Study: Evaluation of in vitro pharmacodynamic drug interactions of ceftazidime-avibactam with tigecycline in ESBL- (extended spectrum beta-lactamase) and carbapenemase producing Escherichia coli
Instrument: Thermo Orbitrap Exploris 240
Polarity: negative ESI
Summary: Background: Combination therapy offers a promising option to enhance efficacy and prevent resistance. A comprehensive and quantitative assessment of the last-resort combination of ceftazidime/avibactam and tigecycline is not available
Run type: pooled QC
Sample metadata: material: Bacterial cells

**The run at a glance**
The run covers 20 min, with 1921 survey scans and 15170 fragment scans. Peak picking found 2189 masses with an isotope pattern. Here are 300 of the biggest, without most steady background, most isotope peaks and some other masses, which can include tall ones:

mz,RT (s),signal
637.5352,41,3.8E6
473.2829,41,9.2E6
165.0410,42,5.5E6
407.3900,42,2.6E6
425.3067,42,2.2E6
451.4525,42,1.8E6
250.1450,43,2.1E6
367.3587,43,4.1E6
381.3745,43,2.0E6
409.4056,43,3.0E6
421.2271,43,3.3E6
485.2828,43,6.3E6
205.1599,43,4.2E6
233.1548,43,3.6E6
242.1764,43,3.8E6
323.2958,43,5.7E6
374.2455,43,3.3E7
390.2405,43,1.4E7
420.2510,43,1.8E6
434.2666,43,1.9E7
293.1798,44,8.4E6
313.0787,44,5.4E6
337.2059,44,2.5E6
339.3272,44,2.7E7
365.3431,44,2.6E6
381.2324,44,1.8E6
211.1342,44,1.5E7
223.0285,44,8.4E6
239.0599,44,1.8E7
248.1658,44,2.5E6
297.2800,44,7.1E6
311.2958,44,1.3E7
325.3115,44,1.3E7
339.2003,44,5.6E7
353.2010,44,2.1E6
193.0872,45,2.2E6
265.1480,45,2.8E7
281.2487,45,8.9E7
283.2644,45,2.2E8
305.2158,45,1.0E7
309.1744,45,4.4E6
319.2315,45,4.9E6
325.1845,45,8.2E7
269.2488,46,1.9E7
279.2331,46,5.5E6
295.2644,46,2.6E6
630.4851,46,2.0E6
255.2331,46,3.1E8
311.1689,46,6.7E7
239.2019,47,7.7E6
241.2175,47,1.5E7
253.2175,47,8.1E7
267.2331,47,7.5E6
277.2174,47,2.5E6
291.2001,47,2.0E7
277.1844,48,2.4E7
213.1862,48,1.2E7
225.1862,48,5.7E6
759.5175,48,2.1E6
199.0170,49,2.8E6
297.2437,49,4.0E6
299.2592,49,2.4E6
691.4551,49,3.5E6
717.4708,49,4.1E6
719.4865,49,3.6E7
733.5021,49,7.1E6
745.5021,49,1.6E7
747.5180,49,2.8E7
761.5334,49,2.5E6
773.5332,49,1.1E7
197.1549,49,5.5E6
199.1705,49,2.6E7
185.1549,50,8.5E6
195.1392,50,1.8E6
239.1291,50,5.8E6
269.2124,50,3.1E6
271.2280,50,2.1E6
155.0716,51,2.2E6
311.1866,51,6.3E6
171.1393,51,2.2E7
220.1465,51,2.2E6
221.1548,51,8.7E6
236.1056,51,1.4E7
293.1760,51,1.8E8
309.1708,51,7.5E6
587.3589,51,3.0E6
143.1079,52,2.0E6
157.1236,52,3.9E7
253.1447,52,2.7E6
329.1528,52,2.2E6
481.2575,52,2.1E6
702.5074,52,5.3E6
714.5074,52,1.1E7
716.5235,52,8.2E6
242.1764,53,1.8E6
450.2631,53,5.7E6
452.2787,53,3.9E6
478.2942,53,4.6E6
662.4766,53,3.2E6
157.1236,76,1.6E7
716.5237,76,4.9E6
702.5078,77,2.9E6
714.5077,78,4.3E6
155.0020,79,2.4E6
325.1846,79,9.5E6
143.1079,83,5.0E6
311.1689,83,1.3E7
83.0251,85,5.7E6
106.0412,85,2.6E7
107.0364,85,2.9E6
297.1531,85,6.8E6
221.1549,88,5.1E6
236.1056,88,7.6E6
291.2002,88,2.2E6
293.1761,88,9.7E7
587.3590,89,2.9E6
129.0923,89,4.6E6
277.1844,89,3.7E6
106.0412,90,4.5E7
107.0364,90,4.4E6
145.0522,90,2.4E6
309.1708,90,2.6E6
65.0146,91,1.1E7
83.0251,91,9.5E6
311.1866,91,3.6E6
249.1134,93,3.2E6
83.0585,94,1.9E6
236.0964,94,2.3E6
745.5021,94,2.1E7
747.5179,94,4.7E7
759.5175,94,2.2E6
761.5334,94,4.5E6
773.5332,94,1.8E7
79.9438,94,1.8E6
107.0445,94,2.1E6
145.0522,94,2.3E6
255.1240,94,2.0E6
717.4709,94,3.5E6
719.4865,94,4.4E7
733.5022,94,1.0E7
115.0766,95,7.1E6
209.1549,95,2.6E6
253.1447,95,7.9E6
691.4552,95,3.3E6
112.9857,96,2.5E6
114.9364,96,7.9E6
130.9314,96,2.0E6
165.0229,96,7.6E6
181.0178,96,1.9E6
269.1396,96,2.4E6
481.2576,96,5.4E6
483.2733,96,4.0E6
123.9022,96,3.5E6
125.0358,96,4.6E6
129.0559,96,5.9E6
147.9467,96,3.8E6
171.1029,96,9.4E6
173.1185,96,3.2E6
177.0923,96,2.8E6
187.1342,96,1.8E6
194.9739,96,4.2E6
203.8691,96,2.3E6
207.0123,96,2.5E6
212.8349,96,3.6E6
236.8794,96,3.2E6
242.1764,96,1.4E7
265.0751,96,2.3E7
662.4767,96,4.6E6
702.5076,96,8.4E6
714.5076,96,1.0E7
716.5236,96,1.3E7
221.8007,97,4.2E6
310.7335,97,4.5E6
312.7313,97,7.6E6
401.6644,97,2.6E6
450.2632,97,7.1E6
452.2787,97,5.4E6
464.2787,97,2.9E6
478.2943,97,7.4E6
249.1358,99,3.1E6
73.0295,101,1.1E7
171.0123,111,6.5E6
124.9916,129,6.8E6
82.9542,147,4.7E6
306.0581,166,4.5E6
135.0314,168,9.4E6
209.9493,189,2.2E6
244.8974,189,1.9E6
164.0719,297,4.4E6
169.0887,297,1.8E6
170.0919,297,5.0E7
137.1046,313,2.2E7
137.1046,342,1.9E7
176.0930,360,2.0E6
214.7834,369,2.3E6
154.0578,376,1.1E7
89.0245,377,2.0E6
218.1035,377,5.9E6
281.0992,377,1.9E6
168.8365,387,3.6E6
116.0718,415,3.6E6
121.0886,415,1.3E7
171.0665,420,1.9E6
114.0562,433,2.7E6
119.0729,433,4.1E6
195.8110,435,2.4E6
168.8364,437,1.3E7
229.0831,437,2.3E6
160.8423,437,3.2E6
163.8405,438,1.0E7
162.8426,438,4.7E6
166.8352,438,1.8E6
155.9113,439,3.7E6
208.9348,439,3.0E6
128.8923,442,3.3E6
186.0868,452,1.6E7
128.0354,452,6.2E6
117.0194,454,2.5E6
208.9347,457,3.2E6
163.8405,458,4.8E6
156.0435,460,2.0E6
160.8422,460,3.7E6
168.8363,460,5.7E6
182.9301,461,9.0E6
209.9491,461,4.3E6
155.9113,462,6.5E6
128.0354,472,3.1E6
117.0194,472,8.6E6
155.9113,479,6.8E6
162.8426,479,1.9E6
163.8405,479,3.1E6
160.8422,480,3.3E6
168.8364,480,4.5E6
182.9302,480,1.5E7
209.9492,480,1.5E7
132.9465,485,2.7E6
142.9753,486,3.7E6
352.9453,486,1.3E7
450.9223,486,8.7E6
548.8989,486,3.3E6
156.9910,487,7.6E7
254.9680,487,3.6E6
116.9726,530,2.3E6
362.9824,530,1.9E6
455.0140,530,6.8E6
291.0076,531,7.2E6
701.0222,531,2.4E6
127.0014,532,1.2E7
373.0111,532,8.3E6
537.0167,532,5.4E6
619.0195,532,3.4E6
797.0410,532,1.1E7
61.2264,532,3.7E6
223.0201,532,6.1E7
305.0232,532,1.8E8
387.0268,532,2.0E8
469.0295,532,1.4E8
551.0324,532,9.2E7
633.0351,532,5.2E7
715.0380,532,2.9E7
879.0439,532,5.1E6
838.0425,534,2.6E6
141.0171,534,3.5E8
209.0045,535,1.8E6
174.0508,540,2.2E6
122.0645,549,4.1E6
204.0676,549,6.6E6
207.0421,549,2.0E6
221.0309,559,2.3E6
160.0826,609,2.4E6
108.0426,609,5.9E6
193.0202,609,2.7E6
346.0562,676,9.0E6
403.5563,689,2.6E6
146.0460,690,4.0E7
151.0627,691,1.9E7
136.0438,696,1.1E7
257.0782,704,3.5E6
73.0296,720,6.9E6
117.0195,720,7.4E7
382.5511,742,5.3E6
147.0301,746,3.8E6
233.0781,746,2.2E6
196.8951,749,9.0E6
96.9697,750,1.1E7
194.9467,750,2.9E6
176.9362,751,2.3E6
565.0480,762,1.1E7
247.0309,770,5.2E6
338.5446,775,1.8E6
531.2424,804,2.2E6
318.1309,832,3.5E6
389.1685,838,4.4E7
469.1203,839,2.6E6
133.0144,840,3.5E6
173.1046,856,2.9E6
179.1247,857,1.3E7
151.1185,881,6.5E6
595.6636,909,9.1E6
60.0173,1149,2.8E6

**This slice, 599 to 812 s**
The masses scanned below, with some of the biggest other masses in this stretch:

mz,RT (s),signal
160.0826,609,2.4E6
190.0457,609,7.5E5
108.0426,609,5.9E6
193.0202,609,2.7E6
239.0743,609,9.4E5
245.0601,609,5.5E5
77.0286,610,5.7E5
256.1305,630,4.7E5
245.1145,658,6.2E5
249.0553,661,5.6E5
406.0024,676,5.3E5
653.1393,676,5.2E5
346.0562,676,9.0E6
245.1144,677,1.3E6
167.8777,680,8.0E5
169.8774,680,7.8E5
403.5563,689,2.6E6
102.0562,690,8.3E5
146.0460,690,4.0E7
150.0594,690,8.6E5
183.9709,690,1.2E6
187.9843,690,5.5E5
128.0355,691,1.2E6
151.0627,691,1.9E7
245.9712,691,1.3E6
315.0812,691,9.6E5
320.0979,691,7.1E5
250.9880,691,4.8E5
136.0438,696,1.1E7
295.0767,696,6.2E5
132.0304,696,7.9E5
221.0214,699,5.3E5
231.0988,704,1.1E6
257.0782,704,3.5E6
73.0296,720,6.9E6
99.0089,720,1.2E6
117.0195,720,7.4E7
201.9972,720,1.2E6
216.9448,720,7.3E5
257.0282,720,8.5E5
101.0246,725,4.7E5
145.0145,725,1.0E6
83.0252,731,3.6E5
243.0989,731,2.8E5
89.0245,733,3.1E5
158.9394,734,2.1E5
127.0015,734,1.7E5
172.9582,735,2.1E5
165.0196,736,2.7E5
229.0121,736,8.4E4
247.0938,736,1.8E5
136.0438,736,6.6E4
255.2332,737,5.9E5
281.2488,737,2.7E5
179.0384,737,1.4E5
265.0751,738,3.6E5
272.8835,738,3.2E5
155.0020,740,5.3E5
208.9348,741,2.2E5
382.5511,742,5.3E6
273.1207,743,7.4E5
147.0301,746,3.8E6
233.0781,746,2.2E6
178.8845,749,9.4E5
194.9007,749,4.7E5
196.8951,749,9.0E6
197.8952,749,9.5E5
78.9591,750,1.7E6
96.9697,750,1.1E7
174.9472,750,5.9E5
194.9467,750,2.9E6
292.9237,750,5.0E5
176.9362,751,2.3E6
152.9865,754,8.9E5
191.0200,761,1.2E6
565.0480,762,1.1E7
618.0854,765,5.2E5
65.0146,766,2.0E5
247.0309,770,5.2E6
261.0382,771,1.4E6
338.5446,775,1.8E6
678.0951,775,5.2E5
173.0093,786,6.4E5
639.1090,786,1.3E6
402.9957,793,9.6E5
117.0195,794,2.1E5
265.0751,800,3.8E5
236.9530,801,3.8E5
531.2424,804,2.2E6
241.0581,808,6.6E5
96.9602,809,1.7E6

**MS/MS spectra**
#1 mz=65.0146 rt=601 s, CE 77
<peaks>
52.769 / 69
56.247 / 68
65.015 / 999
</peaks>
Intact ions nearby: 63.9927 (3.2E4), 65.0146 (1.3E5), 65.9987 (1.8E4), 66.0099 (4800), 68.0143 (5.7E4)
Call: Ion formula C3HN2-; adduct and structure open. This scan alone may not settle the call.

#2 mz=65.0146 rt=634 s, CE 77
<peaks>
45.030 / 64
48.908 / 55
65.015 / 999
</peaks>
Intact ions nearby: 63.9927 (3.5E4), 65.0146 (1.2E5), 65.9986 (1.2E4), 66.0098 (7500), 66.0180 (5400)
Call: Ion formula probably C3HN2-. This scan alone may not settle the call.

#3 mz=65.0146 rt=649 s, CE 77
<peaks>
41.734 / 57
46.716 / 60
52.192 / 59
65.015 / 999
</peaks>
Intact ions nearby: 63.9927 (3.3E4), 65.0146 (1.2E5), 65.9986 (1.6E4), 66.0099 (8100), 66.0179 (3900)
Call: Ion formula C3HN2-; adduct and structure open. This scan alone may not settle the call.

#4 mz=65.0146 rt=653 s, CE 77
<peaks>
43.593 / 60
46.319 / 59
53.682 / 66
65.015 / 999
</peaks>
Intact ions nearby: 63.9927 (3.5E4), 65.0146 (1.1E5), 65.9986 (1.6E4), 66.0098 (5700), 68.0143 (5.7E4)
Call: Ion formula C3HN2-; adduct and structure open. This scan alone may not settle the call.

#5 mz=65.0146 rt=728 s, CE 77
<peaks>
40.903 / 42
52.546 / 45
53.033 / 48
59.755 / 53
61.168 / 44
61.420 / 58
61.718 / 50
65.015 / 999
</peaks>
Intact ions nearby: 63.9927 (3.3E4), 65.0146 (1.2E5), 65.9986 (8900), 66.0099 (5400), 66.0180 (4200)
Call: Ion formula C3HN2-; adduct and structure open. This ion alone may not settle the call.

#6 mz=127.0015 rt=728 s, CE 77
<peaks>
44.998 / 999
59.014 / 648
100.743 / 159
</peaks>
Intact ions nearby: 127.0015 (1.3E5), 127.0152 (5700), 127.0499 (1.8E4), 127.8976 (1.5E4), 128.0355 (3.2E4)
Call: Reads as salt cluster ion (C3H4O4Na-). Confidence 0.97.

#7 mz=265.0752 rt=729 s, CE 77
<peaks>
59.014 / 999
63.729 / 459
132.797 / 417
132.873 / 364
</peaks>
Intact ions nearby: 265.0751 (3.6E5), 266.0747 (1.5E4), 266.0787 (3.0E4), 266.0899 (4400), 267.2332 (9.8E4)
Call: Ion formula probably C10H17O6S-. This scan alone may not settle the call. Some main peaks are unassigned, so the spectrum may be mixed.

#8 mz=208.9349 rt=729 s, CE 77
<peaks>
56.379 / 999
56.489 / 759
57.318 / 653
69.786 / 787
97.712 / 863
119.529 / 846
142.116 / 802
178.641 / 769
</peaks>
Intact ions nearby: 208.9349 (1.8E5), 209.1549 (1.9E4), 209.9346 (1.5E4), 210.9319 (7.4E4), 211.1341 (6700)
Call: Ion formula probably C2H6ClO5S2-. This ion alone may not settle the call. Some main peaks are unassigned, so the spectrum may be mixed.

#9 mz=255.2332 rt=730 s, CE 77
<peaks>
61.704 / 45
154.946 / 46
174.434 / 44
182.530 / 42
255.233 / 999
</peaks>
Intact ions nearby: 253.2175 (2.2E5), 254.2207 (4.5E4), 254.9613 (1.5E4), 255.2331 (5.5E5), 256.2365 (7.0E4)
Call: Ion formula C16H31O2-; adduct and structure open. This scan alone may not settle the call.

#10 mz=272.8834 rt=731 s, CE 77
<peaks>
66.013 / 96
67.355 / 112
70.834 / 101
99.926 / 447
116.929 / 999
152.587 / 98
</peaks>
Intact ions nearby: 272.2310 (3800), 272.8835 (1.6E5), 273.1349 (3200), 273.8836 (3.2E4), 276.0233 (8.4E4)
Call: Likely inorganic or metal-containing ion. This scan alone may not settle the call. Confidence 0.78.

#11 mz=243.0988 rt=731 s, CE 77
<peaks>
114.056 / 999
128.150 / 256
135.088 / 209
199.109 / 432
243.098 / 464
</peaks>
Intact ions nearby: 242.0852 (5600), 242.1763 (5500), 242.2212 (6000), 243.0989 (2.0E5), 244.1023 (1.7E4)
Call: C10H15N2O5-; most likely C10H16N2O5 as [M-H]-. No structure assigned. Confidence 0.88. Likely class: Carboxylic acids and derivatives.
Peak assignments: m/z 114.056 C5H8NO2-; m/z 199.109 C9H15N2O3- (CO2 lost); m/z 243.098 C10H15N2O5- precursor

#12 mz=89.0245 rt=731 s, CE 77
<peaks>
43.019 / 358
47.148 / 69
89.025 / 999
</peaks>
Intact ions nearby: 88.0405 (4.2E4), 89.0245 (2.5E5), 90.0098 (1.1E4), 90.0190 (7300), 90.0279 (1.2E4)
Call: Ion formula C3H5O3-; adduct and structure open. This scan alone may not settle the call. Confidence 0.98.
Peak assignments: m/z 43.019 C2H3O- (CH2O2 lost); m/z 89.025 C3H5O3- precursor

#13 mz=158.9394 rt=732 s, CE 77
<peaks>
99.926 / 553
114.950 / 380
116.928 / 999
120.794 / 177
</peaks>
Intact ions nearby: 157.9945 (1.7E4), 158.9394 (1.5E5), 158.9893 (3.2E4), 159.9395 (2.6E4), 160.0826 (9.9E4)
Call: Likely metal adduct ion. Confidence 0.82.

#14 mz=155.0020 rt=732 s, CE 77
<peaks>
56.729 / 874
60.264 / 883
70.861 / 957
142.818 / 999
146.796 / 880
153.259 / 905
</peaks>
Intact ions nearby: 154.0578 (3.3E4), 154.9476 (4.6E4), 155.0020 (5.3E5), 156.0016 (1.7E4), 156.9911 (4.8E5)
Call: Ion formula probably C3H7O5S-. This scan alone may not settle the call. Some main peaks are unassigned, so the spectrum may be mixed.

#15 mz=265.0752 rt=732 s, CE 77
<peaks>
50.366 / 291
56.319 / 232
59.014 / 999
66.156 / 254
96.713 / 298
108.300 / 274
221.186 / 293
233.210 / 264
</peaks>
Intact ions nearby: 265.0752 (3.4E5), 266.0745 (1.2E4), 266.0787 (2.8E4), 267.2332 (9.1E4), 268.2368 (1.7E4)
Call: Ion formula probably C10H17O6S-. Some main peaks are unassigned, so the spectrum may be mixed.

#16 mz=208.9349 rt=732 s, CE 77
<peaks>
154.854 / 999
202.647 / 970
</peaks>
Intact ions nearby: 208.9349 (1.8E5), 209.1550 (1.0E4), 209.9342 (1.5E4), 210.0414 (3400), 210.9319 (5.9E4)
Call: Ion formula probably C2H6ClO5S2-. This ion alone may not settle the call. Some main peaks are unassigned, so the spectrum may be mixed.

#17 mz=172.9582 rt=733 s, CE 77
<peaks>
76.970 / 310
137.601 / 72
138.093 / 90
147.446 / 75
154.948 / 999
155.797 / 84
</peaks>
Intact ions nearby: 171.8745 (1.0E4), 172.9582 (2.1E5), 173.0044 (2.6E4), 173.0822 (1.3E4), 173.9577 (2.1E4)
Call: Ion formula probably C2H5O5S2-. This scan alone may not settle the call. Confidence 0.87.
Peak assignments: m/z 76.970 CHO2S- (CH4O3S lost); m/z 154.948 C2H3O4S2- (H2O lost)

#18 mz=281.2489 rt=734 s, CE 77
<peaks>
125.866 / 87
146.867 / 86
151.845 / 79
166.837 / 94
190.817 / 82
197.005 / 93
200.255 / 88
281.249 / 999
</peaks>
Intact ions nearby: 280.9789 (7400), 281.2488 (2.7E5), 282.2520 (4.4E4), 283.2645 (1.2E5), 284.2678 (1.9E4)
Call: Ion formula probably C18H33O2-.

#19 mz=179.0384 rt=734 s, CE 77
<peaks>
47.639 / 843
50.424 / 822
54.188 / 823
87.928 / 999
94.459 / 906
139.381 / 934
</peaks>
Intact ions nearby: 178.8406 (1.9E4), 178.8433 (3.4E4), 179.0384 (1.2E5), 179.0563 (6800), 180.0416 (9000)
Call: Likely inorganic or metal-containing ion. This scan alone may not settle the call. Confidence 0.78.

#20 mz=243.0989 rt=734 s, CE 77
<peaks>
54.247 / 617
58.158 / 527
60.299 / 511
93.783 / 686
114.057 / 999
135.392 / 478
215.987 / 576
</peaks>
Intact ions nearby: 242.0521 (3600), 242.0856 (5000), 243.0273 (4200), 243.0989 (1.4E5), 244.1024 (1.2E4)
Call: Ion formula C10H15N2O5-; adduct and structure open. This scan alone may not settle the call. Some main peaks are unassigned, so the spectrum may be mixed.

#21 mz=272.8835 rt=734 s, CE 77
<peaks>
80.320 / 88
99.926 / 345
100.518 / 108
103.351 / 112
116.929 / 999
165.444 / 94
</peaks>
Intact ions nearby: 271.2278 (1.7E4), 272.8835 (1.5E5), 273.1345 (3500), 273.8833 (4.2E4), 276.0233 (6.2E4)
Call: Likely inorganic or metal-containing ion. This scan alone may not settle the call. Confidence 0.78.

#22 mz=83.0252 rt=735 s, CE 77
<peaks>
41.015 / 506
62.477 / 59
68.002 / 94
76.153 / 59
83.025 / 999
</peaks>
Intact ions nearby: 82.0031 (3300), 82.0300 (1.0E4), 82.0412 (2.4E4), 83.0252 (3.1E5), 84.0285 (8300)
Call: C3H3N2O-; most likely C3H4N2O as [M-H]-. No structure assigned. Confidence 0.99.
Peak assignments: m/z 68.002 C2N2O-•; m/z 83.025 C3H3N2O- precursor
Candidates for C3H4N2O [M-H]-, with the chance of each: N-cyanoacetamide, CC(=O)NC#N: 0.39; other: 0.61

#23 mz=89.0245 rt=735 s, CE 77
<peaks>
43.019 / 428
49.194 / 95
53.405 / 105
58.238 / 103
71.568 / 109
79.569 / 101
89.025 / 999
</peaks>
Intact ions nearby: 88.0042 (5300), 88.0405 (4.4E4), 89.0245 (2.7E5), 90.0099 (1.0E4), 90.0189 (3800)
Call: Ion formula C3H5O3-; adduct and structure open. This scan alone may not settle the call.

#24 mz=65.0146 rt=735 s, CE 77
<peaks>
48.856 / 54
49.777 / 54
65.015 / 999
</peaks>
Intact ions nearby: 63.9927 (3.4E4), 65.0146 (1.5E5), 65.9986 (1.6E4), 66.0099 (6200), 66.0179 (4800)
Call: Ion formula C3HN2-; adduct and structure open. This scan alone may not settle the call.

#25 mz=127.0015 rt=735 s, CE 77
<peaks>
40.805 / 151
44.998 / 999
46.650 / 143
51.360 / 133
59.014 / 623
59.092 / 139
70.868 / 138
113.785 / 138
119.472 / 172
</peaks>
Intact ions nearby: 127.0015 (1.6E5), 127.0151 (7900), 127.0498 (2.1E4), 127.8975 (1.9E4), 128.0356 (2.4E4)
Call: Reads as salt cluster ion (C3H4O4Na-). Confidence 0.97.

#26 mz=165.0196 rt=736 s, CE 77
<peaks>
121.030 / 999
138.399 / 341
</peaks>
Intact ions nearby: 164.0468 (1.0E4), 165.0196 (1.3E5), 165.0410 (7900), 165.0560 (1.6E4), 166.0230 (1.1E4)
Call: C8H5O4-; most likely C8H6O4 as [M-H]-. No structure assigned. This scan alone may not settle the call. Confidence 0.92.
Peak assignments: m/z 121.030 C7H5O2- (CO2 lost)

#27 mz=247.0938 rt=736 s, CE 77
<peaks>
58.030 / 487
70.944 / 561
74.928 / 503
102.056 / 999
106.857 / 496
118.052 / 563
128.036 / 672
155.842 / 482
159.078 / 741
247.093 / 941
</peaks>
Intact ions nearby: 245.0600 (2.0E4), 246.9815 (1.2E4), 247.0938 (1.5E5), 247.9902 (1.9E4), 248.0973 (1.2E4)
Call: Ion formula probably C9H15N2O6-. Confidence 0.83. Likely class: Carboxylic acids and derivatives.
Peak assignments: m/z 58.030 C2H4NO-; m/z 102.056 C4H8NO2-; m/z 118.052 C4H8NO3-; m/z 128.036 C5H6NO3-; m/z 159.078 C6H11N2O3- (C3H4O3 lost); m/z 247.093 C9H15N2O6- precursor

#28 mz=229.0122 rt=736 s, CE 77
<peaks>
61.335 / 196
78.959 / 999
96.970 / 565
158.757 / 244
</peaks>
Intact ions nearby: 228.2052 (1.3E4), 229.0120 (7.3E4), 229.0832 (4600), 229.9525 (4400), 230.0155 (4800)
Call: Tentatively Ribose-5-phosphate, O=CC(O)C(O)C(O)COP(=O)(O)O (C5H11O8P, [M-H]-). Confidence 0.53.
Peak assignments: m/z 78.959 O3P-; m/z 96.970 H2O4P-
Candidates for C5H11O8P [M-H]-, with the chance of each: Ribose-5-phosphate, O=CC(O)C(O)C(O)COP(=O)(O)O: 0.53; Ribose 5-phosphate, O=P(O)(O)OCC1OC(O)C(O)C1O: 0.08; ribose 1-phosphate, O=P(O)(O)OC1OC(CO)C(O)C1O: 0.06; other: 0.33

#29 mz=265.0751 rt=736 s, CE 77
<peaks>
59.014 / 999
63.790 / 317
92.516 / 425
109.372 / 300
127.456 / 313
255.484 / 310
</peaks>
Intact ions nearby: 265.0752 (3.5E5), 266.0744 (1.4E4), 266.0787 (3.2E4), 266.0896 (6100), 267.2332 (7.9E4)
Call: Ion formula probably C10H17O6S-. This scan alone may not settle the call. Some main peaks are unassigned, so the spectrum may be mixed.

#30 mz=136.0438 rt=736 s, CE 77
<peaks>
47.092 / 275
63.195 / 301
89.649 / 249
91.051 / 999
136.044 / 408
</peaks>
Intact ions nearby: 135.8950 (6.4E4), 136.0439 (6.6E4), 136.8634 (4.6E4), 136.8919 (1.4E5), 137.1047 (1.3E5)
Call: Ion formula probably C4H10NO2S-. This scan alone may not settle the call. The spectrum may be mixed.

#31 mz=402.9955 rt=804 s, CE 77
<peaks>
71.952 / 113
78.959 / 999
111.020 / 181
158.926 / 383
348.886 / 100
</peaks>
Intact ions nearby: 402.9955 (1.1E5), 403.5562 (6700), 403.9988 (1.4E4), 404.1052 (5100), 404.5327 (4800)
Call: Likely Uridine 5'-diphosphate, O=c1ccn(C2OC(COP(=O)(O)OP(=O)(O)O)C(O)C2O)c(=O)[nH]1 (C9H14N2O12P2, [M-H]-). Confidence 0.72. Likely class: Pyrimidine nucleotides.
Peak assignments: m/z 78.959 O3P- metaphosphate; m/z 111.020 C4H3N2O2-
Candidates for C9H14N2O12P2 [M-H]-, with the chance of each: Uridine 5'-diphosphate, O=c1ccn(C2OC(COP(=O)(O)OP(=O)(O)O)C(O)C2O)c(=O)[nH]1: 0.72; other: 0.28

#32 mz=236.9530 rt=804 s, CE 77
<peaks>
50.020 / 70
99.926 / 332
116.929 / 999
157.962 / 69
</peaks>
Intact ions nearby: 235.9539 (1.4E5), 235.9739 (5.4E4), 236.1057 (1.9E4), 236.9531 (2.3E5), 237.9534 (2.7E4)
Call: Likely inorganic or metal-containing ion. This scan alone may not settle the call. Confidence 0.78.

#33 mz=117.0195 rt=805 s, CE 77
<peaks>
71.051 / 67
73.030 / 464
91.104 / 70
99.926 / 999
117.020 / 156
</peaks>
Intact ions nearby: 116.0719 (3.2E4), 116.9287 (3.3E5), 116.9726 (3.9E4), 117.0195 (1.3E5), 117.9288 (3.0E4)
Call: Ion formula C4H5O4-; adduct and structure open. This scan alone may not settle the call. The spectrum may be mixed.

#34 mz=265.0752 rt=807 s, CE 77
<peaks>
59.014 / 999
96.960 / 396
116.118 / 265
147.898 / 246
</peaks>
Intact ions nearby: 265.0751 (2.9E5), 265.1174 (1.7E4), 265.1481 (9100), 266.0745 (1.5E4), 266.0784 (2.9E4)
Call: Ion formula probably C10H17O6S-. Confidence 0.83.
Peak assignments: m/z 59.014 C2H3O2-; m/z 96.960 HO4S-

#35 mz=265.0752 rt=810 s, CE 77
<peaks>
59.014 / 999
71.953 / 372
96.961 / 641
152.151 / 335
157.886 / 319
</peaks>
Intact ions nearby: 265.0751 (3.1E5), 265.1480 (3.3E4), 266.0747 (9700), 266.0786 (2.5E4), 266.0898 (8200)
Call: Ion formula probably C10H17O6S-. Confidence 0.83.
Peak assignments: m/z 59.014 C2H3O2-; m/z 96.961 HO4S-

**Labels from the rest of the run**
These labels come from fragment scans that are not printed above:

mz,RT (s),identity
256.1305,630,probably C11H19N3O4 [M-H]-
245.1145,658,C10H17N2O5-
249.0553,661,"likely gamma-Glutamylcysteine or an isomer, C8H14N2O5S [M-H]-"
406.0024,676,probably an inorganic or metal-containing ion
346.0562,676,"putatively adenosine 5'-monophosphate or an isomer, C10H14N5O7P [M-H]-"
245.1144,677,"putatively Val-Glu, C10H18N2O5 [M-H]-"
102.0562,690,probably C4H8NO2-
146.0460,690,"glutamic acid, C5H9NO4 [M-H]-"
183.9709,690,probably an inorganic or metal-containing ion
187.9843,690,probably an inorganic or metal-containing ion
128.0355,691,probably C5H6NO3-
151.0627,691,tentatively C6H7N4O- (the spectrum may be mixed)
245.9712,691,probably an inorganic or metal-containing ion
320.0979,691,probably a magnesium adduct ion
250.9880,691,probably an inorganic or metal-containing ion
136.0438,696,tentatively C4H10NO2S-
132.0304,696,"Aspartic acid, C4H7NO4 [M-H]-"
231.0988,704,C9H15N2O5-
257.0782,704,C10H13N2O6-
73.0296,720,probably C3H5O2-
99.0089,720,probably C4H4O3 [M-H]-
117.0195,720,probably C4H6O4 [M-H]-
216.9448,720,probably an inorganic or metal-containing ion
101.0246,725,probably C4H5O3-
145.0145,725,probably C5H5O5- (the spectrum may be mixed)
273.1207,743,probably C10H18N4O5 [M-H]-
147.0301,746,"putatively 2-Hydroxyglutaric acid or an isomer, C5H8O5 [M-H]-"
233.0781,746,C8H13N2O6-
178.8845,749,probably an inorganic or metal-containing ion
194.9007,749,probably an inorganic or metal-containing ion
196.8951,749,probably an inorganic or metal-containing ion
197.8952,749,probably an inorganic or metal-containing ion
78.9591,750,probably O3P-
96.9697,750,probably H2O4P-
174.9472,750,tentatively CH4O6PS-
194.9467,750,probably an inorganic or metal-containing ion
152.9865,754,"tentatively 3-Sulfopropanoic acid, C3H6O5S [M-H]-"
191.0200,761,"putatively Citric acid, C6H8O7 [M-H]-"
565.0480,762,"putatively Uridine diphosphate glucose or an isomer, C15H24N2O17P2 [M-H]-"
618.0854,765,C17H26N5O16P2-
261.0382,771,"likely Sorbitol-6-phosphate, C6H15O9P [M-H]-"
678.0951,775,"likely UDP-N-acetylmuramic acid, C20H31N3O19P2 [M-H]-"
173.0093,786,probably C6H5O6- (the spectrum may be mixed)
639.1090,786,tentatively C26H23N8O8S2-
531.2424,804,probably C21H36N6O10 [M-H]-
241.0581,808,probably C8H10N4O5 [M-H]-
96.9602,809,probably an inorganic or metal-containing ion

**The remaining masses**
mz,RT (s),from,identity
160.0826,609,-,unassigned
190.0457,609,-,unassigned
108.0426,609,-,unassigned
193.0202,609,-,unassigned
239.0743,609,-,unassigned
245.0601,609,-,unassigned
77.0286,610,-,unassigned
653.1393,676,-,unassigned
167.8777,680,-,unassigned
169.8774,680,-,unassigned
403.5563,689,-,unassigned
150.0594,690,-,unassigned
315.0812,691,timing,probably [2M+Na-2H]- of the molecule that gives 146.0460 (glutamic acid)
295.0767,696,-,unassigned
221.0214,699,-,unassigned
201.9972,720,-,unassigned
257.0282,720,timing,probably [2M+Na-2H]- of the molecule that gives 117.0195 (C4H6O4)
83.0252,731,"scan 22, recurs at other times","probably C3H4N2O [M-H]- (perhaps background, or a peak's tail)"
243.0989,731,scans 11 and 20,probably C10H16N2O5 [M-H]-
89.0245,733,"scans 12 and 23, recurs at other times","probably C3H5O3- (perhaps background, or a peak's tail)"
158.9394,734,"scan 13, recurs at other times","probably a metal adduct ion (perhaps background, or a peak's tail)"
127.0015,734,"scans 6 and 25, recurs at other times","probably a salt cluster ion (perhaps background, or a peak's tail)"
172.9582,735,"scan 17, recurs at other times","tentatively C2H5O5S2- (perhaps background, or a peak's tail)"
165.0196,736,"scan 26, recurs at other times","probably C8H6O4 [M-H]- (perhaps background, or a peak's tail)"
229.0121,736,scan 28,"tentatively Ribose-5-phosphate, C5H11O8P [M-H]-"
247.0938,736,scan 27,tentatively C9H15N2O6-
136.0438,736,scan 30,tentatively C4H10NO2S- (the spectrum may be mixed)
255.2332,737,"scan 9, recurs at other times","probably C16H31O2- (perhaps background, or a peak's tail)"
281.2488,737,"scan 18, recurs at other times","tentatively C18H33O2- (perhaps background, or a peak's tail)"
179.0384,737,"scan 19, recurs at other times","probably an inorganic or metal-containing ion (perhaps background, or a peak's tail)"
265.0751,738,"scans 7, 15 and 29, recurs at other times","tentatively C10H17O6S- (the spectrum may be mixed) (perhaps background, or a peak's tail)"
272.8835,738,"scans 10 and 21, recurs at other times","probably an inorganic or metal-containing ion (perhaps background, or a peak's tail)"
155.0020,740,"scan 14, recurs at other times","tentatively C3H7O5S- (the spectrum may be mixed) (perhaps background, or a peak's tail)"
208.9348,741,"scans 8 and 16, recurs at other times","tentatively C2H6ClO5S2- (the spectrum may be mixed) (perhaps background, or a peak's tail)"
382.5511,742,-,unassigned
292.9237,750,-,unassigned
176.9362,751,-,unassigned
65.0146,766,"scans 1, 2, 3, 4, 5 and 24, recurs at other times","probably C3HN2- (perhaps background, or a peak's tail)"
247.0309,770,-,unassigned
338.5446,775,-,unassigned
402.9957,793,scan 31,"likely Uridine 5'-diphosphate, C9H14N2O12P2 [M-H]-"
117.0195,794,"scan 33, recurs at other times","probably C4H5O4- (the spectrum may be mixed) (perhaps background, or a peak's tail)"
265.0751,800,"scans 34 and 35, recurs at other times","tentatively C10H17O6S- (perhaps background, or a peak's tail)"
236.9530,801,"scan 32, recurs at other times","probably an inorganic or metal-containing ion (perhaps background, or a peak's tail)"

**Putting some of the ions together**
- At 690 s, 2 masses probably come from one molecule, glutamic acid (C5H9NO4): 146.0460 [M-H]- and 315.0812 [2M+Na-2H]-.
- At 720 s, 2 masses probably come from one molecule, C4H6O4: 117.0195 [M-H]- and 257.0282 [2M+Na-2H]-.